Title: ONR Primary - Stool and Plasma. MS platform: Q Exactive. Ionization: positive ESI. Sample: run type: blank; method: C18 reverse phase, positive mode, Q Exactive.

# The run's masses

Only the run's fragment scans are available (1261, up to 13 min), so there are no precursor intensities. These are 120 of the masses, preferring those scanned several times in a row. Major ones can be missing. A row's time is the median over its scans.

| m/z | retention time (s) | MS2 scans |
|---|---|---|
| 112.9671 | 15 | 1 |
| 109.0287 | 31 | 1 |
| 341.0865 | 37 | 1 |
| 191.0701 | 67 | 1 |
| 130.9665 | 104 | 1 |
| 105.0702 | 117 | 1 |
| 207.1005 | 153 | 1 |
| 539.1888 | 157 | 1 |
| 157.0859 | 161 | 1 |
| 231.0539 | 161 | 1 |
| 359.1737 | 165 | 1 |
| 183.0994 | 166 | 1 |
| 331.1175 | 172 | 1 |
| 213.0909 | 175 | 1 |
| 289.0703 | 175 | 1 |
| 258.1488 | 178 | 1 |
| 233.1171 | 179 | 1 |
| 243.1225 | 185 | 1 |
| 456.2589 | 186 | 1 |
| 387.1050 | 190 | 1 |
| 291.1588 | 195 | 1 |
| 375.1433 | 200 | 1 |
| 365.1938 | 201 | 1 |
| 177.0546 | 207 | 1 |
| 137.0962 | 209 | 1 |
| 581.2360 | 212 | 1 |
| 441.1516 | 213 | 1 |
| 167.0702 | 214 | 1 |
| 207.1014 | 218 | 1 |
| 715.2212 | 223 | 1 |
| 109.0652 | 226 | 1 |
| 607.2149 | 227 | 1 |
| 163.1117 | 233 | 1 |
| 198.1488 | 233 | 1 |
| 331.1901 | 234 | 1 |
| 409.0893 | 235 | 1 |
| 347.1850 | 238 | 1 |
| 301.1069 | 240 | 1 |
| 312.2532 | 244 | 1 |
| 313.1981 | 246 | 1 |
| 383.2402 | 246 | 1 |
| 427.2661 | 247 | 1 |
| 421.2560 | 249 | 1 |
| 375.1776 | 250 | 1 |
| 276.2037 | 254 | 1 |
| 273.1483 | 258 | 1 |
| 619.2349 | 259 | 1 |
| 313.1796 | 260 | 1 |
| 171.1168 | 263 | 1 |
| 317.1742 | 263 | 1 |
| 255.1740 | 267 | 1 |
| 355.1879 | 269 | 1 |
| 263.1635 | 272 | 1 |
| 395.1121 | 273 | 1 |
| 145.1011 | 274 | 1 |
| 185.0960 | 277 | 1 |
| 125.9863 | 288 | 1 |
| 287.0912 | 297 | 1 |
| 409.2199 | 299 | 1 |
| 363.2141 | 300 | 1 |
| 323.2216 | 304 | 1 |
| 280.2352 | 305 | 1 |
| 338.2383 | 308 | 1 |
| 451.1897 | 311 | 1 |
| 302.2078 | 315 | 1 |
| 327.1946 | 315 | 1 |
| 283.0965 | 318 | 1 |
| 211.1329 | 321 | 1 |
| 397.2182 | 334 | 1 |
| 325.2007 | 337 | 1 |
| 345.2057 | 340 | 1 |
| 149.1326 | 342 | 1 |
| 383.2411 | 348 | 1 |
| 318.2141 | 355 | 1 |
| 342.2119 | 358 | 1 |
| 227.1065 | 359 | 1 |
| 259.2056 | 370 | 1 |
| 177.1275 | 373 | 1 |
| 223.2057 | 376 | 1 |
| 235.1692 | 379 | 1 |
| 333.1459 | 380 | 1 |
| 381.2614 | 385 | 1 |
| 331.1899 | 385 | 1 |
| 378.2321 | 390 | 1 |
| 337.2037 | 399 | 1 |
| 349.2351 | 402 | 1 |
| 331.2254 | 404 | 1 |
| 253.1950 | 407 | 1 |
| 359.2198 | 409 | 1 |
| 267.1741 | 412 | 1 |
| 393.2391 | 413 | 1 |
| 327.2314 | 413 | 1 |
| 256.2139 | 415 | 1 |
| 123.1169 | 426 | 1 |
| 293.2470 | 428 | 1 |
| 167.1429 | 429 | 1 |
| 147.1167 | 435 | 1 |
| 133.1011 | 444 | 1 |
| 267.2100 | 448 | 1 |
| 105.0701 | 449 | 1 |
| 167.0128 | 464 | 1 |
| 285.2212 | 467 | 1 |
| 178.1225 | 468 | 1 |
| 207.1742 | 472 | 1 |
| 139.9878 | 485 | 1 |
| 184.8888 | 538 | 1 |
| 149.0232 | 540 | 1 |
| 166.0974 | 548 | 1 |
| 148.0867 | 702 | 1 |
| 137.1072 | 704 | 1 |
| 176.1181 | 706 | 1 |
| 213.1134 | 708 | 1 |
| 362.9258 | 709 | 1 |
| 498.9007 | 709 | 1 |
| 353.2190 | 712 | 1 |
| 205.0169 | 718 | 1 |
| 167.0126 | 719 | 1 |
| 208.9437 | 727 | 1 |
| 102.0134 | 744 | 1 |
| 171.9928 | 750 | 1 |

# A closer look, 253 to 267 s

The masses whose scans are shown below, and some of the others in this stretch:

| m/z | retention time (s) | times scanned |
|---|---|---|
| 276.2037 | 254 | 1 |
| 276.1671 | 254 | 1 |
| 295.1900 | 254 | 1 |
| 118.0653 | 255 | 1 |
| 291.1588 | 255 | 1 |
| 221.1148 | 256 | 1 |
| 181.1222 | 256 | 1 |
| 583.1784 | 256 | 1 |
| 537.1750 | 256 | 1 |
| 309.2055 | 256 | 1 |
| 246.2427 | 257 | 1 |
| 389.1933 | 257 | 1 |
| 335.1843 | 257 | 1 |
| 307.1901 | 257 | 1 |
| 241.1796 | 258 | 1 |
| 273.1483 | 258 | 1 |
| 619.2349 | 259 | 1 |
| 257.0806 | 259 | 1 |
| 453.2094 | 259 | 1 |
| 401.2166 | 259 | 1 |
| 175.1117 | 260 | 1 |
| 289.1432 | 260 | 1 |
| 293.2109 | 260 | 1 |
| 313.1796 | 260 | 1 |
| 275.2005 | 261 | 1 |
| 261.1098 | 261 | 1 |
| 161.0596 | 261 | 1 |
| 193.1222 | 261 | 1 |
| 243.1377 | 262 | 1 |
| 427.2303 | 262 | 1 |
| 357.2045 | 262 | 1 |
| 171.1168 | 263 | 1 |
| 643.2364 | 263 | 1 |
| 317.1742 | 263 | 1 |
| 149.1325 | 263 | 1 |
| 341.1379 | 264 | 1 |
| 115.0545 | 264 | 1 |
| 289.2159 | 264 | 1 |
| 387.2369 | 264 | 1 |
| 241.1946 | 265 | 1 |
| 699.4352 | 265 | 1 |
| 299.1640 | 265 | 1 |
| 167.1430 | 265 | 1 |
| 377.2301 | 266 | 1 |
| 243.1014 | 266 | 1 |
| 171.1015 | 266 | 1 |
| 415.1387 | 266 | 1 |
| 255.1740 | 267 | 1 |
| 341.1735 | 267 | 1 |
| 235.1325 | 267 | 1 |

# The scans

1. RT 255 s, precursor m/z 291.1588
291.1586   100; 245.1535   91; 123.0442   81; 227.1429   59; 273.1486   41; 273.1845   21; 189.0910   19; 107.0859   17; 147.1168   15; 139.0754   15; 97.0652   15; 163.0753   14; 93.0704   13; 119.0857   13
Composition C17H23O4+; not identified further.
Assigned peaks: 93.0704 = C7H9+; 97.0652 = C6H9O+; 107.0859 = C8H11+; 119.0857 = C9H11+; 123.0442 = C7H7O2+; 139.0754 = C8H11O2+; 147.1168 = C11H15+; 163.0753 = C10H11O2+; 189.0910 = C12H13O2+; 227.1429 = C16H19O+ loss of CH2O2 + H2O; 245.1535 = C16H21O2+ loss of CH2O2; 273.1486 = C17H21O3+ loss of H2O; 291.1586 = C17H23O4+ (precursor)

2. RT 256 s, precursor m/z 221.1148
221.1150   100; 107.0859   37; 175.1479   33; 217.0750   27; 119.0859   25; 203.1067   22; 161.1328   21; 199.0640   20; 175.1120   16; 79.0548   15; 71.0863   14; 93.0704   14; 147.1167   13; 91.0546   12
Tentative composition C11H18NaO3+.
Assigned peaks: 71.0863 = C5H11+; 79.0548 = C6H7+; 91.0546 = C7H7+; 93.0704 = C7H9+; 107.0859 = C8H11+; 119.0859 = C9H11+; 147.1167 = C11H15+; 221.1150 = C11H18NaO3+ (precursor)

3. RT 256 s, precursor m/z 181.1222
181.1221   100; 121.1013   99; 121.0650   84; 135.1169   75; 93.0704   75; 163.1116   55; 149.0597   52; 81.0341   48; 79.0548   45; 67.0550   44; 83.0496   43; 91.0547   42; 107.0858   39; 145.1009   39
Composition C11H17O2+; not identified further.
Assigned peaks: 67.0550 = C5H7+; 79.0548 = C6H7+; 81.0341 = C5H5O+; 83.0496 = C5H7O+ loss of C6H10O; 91.0547 = C7H7+ loss of C4H10O2; 93.0704 = C7H9+ loss of C4H8O2; 107.0858 = C8H11+ loss of C3H6O2; 121.0650 = C8H9O+ loss of C3H8O; 121.1013 = C9H13+ loss of C2H4O2; 135.1169 = C10H15+ loss of CH2O2; 145.1009 = C11H13+ loss of 2 H2O; 163.1116 = C11H15O+ loss of H2O; 181.1221 = C11H17O2+ (precursor)

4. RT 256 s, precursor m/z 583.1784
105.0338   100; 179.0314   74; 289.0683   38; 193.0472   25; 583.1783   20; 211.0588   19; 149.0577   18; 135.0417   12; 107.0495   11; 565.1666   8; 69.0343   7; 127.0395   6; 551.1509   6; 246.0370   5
Composition C28H32NaO12+; not identified further. Class: Organooxygen compounds.
Assigned peaks: 69.0343 = C4H5O+; 105.0338 = C7H5O+; 107.0495 = C7H7O+; 127.0395 = C6H7O3+; 135.0417 = C6H8NaO2+; 149.0577 = C7H10NaO2+; 179.0314 = C7H8NaO4+; 193.0472 = C8H10NaO4+; 211.0588 = C8H12NaO5+; 289.0683 = C13H14NaO6+; 583.1783 = C28H32NaO12+ (precursor)

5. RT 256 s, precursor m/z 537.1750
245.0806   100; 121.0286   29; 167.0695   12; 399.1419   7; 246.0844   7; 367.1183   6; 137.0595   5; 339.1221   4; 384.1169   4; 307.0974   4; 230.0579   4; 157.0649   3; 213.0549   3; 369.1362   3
Likely formula C29H28O10 ([M+H]+, ion C29H29O10+).
Assigned peaks: 121.0286 = C7H5O2+; 137.0595 = C8H9O2+; 245.0806 = C14H13O4+; 367.1183 = C21H19O6+

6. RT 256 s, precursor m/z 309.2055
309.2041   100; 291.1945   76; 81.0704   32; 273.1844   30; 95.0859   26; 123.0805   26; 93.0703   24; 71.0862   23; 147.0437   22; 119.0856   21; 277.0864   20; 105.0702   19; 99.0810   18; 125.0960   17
Losses from the precursor: 2 H2O to 273.1844. Low-mass fragments fit 125.0960 C8H13O+, 123.0805 C8H11O+, 119.0856 C9H11+, 105.0702 C8H9+, 99.0810 C6H11O+, 95.0859 C7H11+, 93.0703 C7H9+, 81.0704 C6H9+, 71.0862 C5H11+. No formula scored well. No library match.

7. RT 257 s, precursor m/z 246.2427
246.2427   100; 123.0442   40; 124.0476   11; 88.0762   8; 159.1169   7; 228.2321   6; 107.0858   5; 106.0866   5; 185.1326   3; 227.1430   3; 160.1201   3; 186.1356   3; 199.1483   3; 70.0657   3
Composition C14H32NO2+; not identified further.

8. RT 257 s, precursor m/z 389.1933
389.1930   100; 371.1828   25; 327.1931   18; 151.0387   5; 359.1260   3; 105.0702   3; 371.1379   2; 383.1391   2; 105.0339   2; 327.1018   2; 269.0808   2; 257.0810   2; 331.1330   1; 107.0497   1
Composition C20H30NaO6+; not identified further.
Assigned peaks: 105.0339 = C7H5O+; 105.0702 = C8H9+; 107.0497 = C7H7O+; 151.0387 = C8H7O3+; 327.1931 = C19H28NaO3+ loss of CH2O3; 371.1828 = C20H28NaO5+ loss of H2O; 389.1930 = C20H30NaO6+ (precursor)

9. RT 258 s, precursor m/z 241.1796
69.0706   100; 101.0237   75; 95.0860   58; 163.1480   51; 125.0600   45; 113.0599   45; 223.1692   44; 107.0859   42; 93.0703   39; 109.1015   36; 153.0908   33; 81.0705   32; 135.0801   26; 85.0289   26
Composition C14H25O3+; not identified further.
Assigned peaks: 69.0706 = C5H9+; 81.0705 = C6H9+; 85.0289 = C4H5O2+; 93.0703 = C7H9+; 95.0860 = C7H11+; 101.0237 = C4H5O3+; 107.0859 = C8H11+; 109.1015 = C8H13+; 113.0599 = C6H9O2+; 125.0600 = C7H9O2+; 153.0908 = C9H13O2+ loss of C5H12O; 163.1480 = C12H19+ loss of C2H6O3; 223.1692 = C14H23O2+ loss of H2O

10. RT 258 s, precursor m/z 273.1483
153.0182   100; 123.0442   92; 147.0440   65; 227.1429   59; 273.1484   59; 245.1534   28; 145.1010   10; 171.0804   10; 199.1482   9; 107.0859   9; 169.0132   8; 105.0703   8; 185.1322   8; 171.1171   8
Composition C17H21O3+; not identified further.
Assigned peaks: 105.0703 = C8H9+; 107.0859 = C8H11+; 123.0442 = C7H7O2+; 145.1010 = C11H13+; 147.0440 = C9H7O2+; 171.0804 = C12H11O+; 171.1171 = C13H15+; 185.1322 = C14H17+ loss of C3H4O3; 199.1482 = C15H19+ loss of C2H2O3; 227.1429 = C16H19O+ loss of CH2O2; 245.1534 = C16H21O2+ loss of CO; 273.1484 = C17H21O3+ (precursor)

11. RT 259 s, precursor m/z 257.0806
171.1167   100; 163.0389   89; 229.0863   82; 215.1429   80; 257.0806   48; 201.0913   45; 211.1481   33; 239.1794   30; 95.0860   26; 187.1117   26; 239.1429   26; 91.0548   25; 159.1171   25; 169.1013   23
Tentative composition C15H13O4+.

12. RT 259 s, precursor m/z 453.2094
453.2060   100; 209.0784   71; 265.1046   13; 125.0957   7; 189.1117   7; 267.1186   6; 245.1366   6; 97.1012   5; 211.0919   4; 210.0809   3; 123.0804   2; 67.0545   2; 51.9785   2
Low-mass fragments fit 97.1012 C7H13+. No formula scored well. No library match.

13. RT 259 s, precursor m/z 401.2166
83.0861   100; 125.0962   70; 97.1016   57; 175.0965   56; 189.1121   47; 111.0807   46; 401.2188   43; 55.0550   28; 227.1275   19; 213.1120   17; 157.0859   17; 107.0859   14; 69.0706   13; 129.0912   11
Tentative composition C20H33O8+.
Assigned peaks: 55.0550 = C4H7+; 69.0706 = C5H9+; 83.0861 = C6H11+; 97.1016 = C7H13+; 107.0859 = C8H11+; 111.0807 = C7H11O+; 125.0962 = C8H13O+; 129.0912 = C7H13O2+; 157.0859 = C8H13O3+; 175.0965 = C8H15O4+; 189.1121 = C9H17O4+; 213.1120 = C11H17O4+; 227.1275 = C12H19O4+; 401.2188 = C20H33O8+ (precursor)

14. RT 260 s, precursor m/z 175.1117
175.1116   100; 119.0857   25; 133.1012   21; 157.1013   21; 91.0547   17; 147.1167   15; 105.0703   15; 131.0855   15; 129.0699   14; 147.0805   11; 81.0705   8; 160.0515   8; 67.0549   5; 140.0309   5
Composition C12H15O+; not identified further.
Assigned peaks: 67.0549 = C5H7+; 81.0705 = C6H9+ loss of C6H6O; 91.0547 = C7H7+ loss of C5H8O; 105.0703 = C8H9+ loss of C4H6O; 119.0857 = C9H11+ loss of C3H4O; 129.0699 = C10H9+ loss of C2H6O; 131.0855 = C10H11+ loss of C2H4O; 133.1012 = C10H13+ loss of C2H2O; 147.0805 = C10H11O+ loss of C2H4; 147.1167 = C11H15+ loss of CO; 157.1013 = C12H13+ loss of H2O; 175.1116 = C12H15O+ (precursor)

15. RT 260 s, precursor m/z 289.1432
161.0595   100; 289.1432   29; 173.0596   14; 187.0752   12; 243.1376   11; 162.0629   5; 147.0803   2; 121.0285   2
Composition C17H21O4+; not identified further. Class: Prenol lipids.
Assigned peaks: 161.0595 = C10H9O2+; 173.0596 = C11H9O2+; 187.0752 = C12H11O2+; 243.1376 = C16H19O2+ loss of CH2O2; 289.1432 = C17H21O4+ (precursor)

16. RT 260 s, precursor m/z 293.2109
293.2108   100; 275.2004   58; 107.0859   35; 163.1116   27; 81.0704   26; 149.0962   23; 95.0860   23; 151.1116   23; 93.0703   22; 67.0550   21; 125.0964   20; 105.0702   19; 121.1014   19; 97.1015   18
Composition C18H29O3+; not identified further. Class: Fatty Acyls.
Assigned peaks: 67.0550 = C5H7+; 81.0704 = C6H9+; 93.0703 = C7H9+; 95.0860 = C7H11+; 97.1015 = C7H13+; 105.0702 = C8H9+; 107.0859 = C8H11+; 121.1014 = C9H13+; 125.0964 = C8H13O+; 149.0962 = C10H13O+; 151.1116 = C10H15O+; 163.1116 = C11H15O+; 275.2004 = C18H27O2+ loss of H2O; 293.2108 = C18H29O3+ (precursor)

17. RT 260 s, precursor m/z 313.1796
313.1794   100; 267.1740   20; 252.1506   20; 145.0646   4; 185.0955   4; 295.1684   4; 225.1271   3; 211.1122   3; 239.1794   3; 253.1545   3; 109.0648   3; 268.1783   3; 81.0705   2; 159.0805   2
Composition C20H25O3+; not identified further.
Assigned peaks: 81.0705 = C6H9+; 109.0648 = C7H9O+; 145.0646 = C10H9O+; 159.0805 = C11H11O+; 211.1122 = C15H15O+; 225.1271 = C16H17O+ loss of C4H8O2; 239.1794 = C18H23+ loss of C2H2O3; 252.1506 = C18H20O+•; 313.1794 = C20H25O3+ (precursor)

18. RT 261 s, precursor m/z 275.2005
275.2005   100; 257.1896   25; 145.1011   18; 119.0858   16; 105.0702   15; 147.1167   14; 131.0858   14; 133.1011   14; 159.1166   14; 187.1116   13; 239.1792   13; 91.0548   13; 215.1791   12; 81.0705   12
Composition C18H27O2+; not identified further. Class: Fatty Acyls.
Assigned peaks: 81.0705 = C6H9+; 91.0548 = C7H7+; 105.0702 = C8H9+; 119.0858 = C9H11+; 131.0858 = C10H11+; 133.1011 = C10H13+; 145.1011 = C11H13+; 147.1167 = C11H15+; 159.1166 = C12H15+; 187.1116 = C13H15O+ loss of C5H12O; 215.1791 = C16H23+ loss of C2H4O2; 239.1792 = C18H23+ loss of 2 H2O; 275.2005 = C18H27O2+ (precursor)

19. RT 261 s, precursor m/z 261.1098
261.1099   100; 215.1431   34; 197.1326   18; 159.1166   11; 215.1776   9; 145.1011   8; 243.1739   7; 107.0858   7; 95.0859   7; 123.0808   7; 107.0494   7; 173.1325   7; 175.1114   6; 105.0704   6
Likely formula C13H18O4 ([M+Na]+, ion C13H18NaO4+). This scan alone may not settle the call.
Assigned peaks: 95.0859 = C7H11+; 105.0704 = C8H9+; 107.0494 = C7H7O+; 107.0858 = C8H11+; 123.0808 = C8H11O+; 145.1011 = C11H13+; 159.1166 = C12H15+; 175.1114 = C12H15O+ loss of CH3NaO3; 261.1099 = C13H18NaO4+ (precursor)

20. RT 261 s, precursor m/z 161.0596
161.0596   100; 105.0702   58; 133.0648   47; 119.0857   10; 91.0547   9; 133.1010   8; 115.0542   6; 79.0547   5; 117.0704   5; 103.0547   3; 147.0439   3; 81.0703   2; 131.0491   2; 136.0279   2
Composition C10H9O2+; not identified further.
Assigned peaks: 79.0547 = C6H7+ loss of C4H2O2; 91.0547 = C7H7+ loss of C3H2O2; 103.0547 = C8H7+ loss of C2H2O2; 105.0702 = C8H9+ loss of C2O2; 115.0542 = C9H7+ loss of CH2O2; 117.0704 = C9H9+ loss of CO2; 133.0648 = C9H9O+ loss of CO; 147.0439 = C9H7O2+ loss of CH2; 161.0596 = C10H9O2+ (precursor)

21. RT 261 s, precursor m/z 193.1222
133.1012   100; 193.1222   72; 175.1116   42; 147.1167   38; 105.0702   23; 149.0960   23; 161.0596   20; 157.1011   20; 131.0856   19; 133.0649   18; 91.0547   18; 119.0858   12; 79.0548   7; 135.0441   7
Likely Jasmonic acid, CCC=CCC1C(=O)CCC1CC(=O)O or a close isomer (C12H18O3, [M+H-H2O]+).
Possible structures for C12H18O3 [M+H-H2O]+ (probability): Jasmonic acid, CCC=CCC1C(=O)CCC1CC(=O)O (0.22); other (0.78)
Assigned peaks: 79.0548 = C6H7+; 91.0547 = C7H7+; 105.0702 = C8H9+ loss of C4H8O2; 119.0858 = C9H11+ loss of C3H6O2; 131.0856 = C10H11+ loss of C2H6O2; 133.0649 = C9H9O+ loss of C3H8O; 133.1012 = C10H13+ loss of C2H4O2; 135.0441 = C8H7O2+ loss of C4H10; 147.1167 = C11H15+ loss of CH2O2; 149.0960 = C10H13O+ loss of C2H4O; 157.1011 = C12H13+ loss of 2 H2O; 175.1116 = C12H15O+ loss of H2O; 193.1222 = C12H17O2+ (precursor)

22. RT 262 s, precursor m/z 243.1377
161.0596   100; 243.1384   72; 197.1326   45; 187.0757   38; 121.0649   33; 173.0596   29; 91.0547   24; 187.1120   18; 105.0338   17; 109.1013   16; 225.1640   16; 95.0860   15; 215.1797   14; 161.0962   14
Composition C16H19O2+; not identified further.
Assigned peaks: 91.0547 = C7H7+; 95.0860 = C7H11+; 105.0338 = C7H5O+; 109.1013 = C8H13+; 121.0649 = C8H9O+; 161.0596 = C10H9O2+ loss of C6H10; 161.0962 = C11H13O+ loss of C5H6O; 173.0596 = C11H9O2+ loss of C5H10; 187.0757 = C12H11O2+ loss of C4H8; 187.1120 = C13H15O+ loss of C3H4O; 197.1326 = C15H17+ loss of CH2O2; 243.1384 = C16H19O2+ (precursor)

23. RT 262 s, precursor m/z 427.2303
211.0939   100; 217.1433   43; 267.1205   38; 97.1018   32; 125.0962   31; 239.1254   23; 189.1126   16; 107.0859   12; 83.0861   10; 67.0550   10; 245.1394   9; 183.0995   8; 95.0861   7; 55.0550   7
Low-mass fragments fit 125.0962 C8H13O+, 107.0859 C8H11+, 97.1018 C7H13+, 95.0861 C7H11+, 83.0861 C6H11+. Tentative formulas, best first: C20H36NaO8+, score 0.28. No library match.

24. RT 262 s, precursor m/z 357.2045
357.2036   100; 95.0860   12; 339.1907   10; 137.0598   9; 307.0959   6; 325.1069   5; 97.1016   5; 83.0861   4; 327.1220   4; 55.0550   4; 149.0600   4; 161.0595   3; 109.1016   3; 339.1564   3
Tentative composition C20H30NaO4+. This scan alone may not settle the call.
Assigned peaks: 55.0550 = C4H7+; 83.0861 = C6H11+; 95.0860 = C7H11+; 97.1016 = C7H13+; 109.1016 = C8H13+; 137.0598 = C8H9O2+; 149.0600 = C9H9O2+; 161.0595 = C10H9O2+; 357.2036 = C20H30NaO4+ (precursor)

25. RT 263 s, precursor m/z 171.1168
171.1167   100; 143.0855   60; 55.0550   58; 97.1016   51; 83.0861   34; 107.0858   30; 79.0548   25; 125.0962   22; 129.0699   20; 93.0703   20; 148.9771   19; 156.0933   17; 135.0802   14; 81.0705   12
Composition C13H15+; not identified further.
Assigned peaks: 55.0550 = C4H7+; 79.0548 = C6H7+ loss of C7H8; 81.0705 = C6H9+ loss of C7H6; 83.0861 = C6H11+ loss of C7H4; 93.0703 = C7H9+ loss of C6H6; 107.0858 = C8H11+ loss of C5H4; 129.0699 = C10H9+ loss of C3H6; 143.0855 = C11H11+ loss of C2H4; 156.0933 = C12H12+•; 171.1167 = C13H15+ (precursor)

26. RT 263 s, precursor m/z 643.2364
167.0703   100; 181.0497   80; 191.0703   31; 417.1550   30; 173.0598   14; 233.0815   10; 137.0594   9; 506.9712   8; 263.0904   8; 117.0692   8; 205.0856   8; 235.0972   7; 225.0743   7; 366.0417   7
Likely formula C33H38O13 ([M+H]+, ion C33H39O13+). Class: Furanoid lignans.
Assigned peaks: 117.0692 = C9H9+; 137.0594 = C8H9O2+; 167.0703 = C9H11O3+; 173.0598 = C11H9O2+; 181.0497 = C9H9O4+; 191.0703 = C11H11O3+; 205.0856 = C12H13O3+; 233.0815 = C13H13O4+; 235.0972 = C13H15O4+; 417.1550 = C22H25O8+

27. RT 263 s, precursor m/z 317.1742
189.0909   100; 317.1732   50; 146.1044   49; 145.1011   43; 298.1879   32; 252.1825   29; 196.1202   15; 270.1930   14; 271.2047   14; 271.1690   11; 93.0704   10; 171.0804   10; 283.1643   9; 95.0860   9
Composition C19H25O4+; not identified further.
Assigned peaks: 93.0704 = C7H9+; 95.0860 = C7H11+; 145.1011 = C11H13+; 171.0804 = C12H11O+; 189.0909 = C12H13O2+; 271.1690 = C18H23O2+ loss of CH2O2; 317.1732 = C19H25O4+ (precursor)

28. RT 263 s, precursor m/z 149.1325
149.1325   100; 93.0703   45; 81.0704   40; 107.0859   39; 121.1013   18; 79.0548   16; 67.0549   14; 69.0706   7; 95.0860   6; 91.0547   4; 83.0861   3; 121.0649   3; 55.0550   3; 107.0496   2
Composition C11H17+; not identified further.
Assigned peaks: 55.0550 = C4H7+ loss of C7H10; 67.0549 = C5H7+ loss of C6H10; 69.0706 = C5H9+ loss of C6H8; 79.0548 = C6H7+ loss of C5H10; 81.0704 = C6H9+ loss of C5H8; 83.0861 = C6H11+ loss of C5H6; 91.0547 = C7H7+ loss of C4H10; 93.0703 = C7H9+ loss of C4H8; 95.0860 = C7H11+ loss of C4H6; 107.0859 = C8H11+ loss of C3H6; 121.1013 = C9H13+ loss of C2H4; 149.1325 = C11H17+ (precursor)

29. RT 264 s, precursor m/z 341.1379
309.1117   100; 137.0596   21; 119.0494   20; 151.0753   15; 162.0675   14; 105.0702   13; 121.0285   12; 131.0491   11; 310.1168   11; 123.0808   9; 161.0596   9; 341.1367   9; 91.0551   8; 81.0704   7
Composition C20H21O5+; not identified further.

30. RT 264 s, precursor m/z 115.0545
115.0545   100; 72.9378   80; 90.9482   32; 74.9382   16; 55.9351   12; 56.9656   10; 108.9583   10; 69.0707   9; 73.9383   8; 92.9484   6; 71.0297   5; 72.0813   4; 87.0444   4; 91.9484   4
No formula scored well. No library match.

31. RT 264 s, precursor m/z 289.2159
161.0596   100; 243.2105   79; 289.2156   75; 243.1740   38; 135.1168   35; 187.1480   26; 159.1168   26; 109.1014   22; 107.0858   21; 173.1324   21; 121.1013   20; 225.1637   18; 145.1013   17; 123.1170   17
Composition C19H29O2+; not identified further.
Possible structures for C19H30O3 [M+H-H2O]+ (probability): Oxandrolone, CC12COC(=O)CC1CCC1C2CCC2(C)C1CCC2(C)O (0.10); other (0.90)
Assigned peaks: 107.0858 = C8H11+; 109.1014 = C8H13+; 121.1013 = C9H13+; 123.1170 = C9H15+; 135.1168 = C10H15+; 145.1013 = C11H13+; 159.1168 = C12H15+; 161.0596 = C10H9O2+; 173.1324 = C13H17+; 187.1480 = C14H19+; 225.1637 = C17H21+; 243.1740 = C17H23O+ loss of C2H6O; 243.2105 = C18H27+ loss of CH2O2; 289.2156 = C19H29O2+ (precursor)

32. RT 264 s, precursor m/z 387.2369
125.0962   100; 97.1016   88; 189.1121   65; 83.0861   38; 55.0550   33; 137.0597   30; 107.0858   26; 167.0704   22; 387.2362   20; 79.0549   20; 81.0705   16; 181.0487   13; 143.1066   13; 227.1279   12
Composition C20H35O7+; not identified further.
Assigned peaks: 55.0550 = C4H7+; 79.0549 = C6H7+; 81.0705 = C6H9+; 83.0861 = C6H11+; 97.1016 = C7H13+; 107.0858 = C8H11+; 125.0962 = C8H13O+; 137.0597 = C8H9O2+; 143.1066 = C8H15O2+; 167.0704 = C9H11O3+; 189.1121 = C9H17O4+; 227.1279 = C12H19O4+; 387.2362 = C20H35O7+ (precursor)

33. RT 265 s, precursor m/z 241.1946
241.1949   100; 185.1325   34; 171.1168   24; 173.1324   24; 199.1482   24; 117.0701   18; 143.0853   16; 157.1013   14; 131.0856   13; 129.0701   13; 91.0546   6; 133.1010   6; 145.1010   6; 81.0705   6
Composition C18H25+; not identified further.
Assigned peaks: 81.0705 = C6H9+; 91.0546 = C7H7+; 117.0701 = C9H9+; 129.0701 = C10H9+; 131.0856 = C10H11+; 133.1010 = C10H13+; 143.0853 = C11H11+ loss of C7H14; 145.1010 = C11H13+ loss of C7H12; 157.1013 = C12H13+ loss of C6H12; 171.1168 = C13H15+ loss of C5H10; 173.1324 = C13H17+ loss of C5H8; 185.1325 = C14H17+ loss of C4H8; 199.1482 = C15H19+ loss of C3H6; 241.1949 = C18H25+ (precursor)

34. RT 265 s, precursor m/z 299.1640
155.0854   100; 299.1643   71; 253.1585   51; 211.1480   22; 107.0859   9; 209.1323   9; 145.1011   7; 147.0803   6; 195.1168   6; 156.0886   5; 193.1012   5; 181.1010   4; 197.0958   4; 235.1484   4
Composition C19H23O3+; not identified further.
Assigned peaks: 107.0859 = C8H11+; 145.1011 = C11H13+; 147.0803 = C10H11O+; 155.0854 = C12H11+; 181.1010 = C14H13+; 193.1012 = C15H13+; 195.1168 = C15H15+; 197.0958 = C14H13O+; 209.1323 = C16H17+ loss of C3H6O3; 211.1480 = C16H19+ loss of C3H4O3; 235.1484 = C18H19+ loss of CH2O2 + H2O; 253.1585 = C18H21O+ loss of CH2O2; 299.1643 = C19H23O3+ (precursor)

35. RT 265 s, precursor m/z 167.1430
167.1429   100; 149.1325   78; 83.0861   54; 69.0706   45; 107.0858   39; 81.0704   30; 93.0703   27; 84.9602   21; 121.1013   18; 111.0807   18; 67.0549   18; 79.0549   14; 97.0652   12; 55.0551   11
Composition C11H19O+; not identified further.
Assigned peaks: 55.0551 = C4H7+; 67.0549 = C5H7+; 69.0706 = C5H9+ loss of C6H10O; 79.0549 = C6H7+ loss of C5H12O; 81.0704 = C6H9+ loss of C5H10O; 83.0861 = C6H11+ loss of C5H8O; 93.0703 = C7H9+ loss of C4H10O; 97.0652 = C6H9O+ loss of C5H10; 107.0858 = C8H11+ loss of C3H8O; 111.0807 = C7H11O+ loss of C4H8; 121.1013 = C9H13+ loss of C2H6O; 149.1325 = C11H17+ loss of H2O; 167.1429 = C11H19O+ (precursor)

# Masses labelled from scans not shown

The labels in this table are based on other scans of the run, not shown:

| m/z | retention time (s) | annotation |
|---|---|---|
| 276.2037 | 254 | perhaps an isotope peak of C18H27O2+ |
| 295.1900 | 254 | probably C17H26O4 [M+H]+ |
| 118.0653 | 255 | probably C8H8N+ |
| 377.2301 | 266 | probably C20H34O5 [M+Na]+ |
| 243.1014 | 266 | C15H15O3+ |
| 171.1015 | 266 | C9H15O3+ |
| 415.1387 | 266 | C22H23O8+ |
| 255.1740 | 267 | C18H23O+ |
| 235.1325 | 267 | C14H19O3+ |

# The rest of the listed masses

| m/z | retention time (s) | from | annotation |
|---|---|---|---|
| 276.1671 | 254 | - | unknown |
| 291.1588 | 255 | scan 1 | C17H23O4+ |
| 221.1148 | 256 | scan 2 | tentatively C11H18NaO3+ |
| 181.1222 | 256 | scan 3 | C11H17O2+ |
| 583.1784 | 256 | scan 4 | C28H32NaO12+ |
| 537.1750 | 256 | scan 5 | probably C29H28O10 [M+H]+ |
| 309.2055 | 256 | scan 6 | unknown |
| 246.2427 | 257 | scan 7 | probably C14H32NO2+ |
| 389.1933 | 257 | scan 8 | C20H30NaO6+ |
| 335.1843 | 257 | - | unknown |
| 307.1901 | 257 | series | probably an ethoxylated polymer, one of a series with steps of C2H4O |
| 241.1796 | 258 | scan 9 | C14H25O3+ |
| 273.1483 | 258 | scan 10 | C17H21O3+ |
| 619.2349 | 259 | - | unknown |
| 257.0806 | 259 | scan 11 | tentatively C15H13O4+ |
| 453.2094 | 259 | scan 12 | unknown |
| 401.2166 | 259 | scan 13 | tentatively C20H33O8+ |
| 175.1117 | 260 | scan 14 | C12H15O+, in a PEG-type series, so probably a contaminant |
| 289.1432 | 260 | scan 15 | C17H21O4+ |
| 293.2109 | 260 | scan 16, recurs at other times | C18H29O3+ (perhaps background, or a peak's tail) |
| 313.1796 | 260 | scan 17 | C20H25O3+ |
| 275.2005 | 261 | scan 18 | C18H27O2+ |
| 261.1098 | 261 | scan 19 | probably C13H18O4 [M+Na]+ |
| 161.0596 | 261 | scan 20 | C10H9O2+ |
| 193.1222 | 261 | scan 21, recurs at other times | likely Jasmonic acid or an isomer, C12H18O3 [M+H-H2O]+ (perhaps background, or a peak's tail) |
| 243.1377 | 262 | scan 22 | C16H19O2+ |
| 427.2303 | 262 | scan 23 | unknown |
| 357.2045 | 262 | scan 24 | tentatively C20H30NaO4+ |
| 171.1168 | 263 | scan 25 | C13H15+ |
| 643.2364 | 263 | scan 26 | probably C33H38O13 [M+H]+ |
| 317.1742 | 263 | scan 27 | C19H25O4+ |
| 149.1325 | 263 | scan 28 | C11H17+ |
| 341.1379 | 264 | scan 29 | probably C20H21O5+ |
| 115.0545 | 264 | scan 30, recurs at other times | unknown (perhaps background, or a peak's tail) |
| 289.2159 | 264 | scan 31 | C19H29O2+ |
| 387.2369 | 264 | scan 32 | C20H35O7+ |
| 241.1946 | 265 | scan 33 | C18H25+ |
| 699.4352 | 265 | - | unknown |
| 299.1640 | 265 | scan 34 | C19H23O3+ |
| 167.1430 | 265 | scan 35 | C11H19O+ |
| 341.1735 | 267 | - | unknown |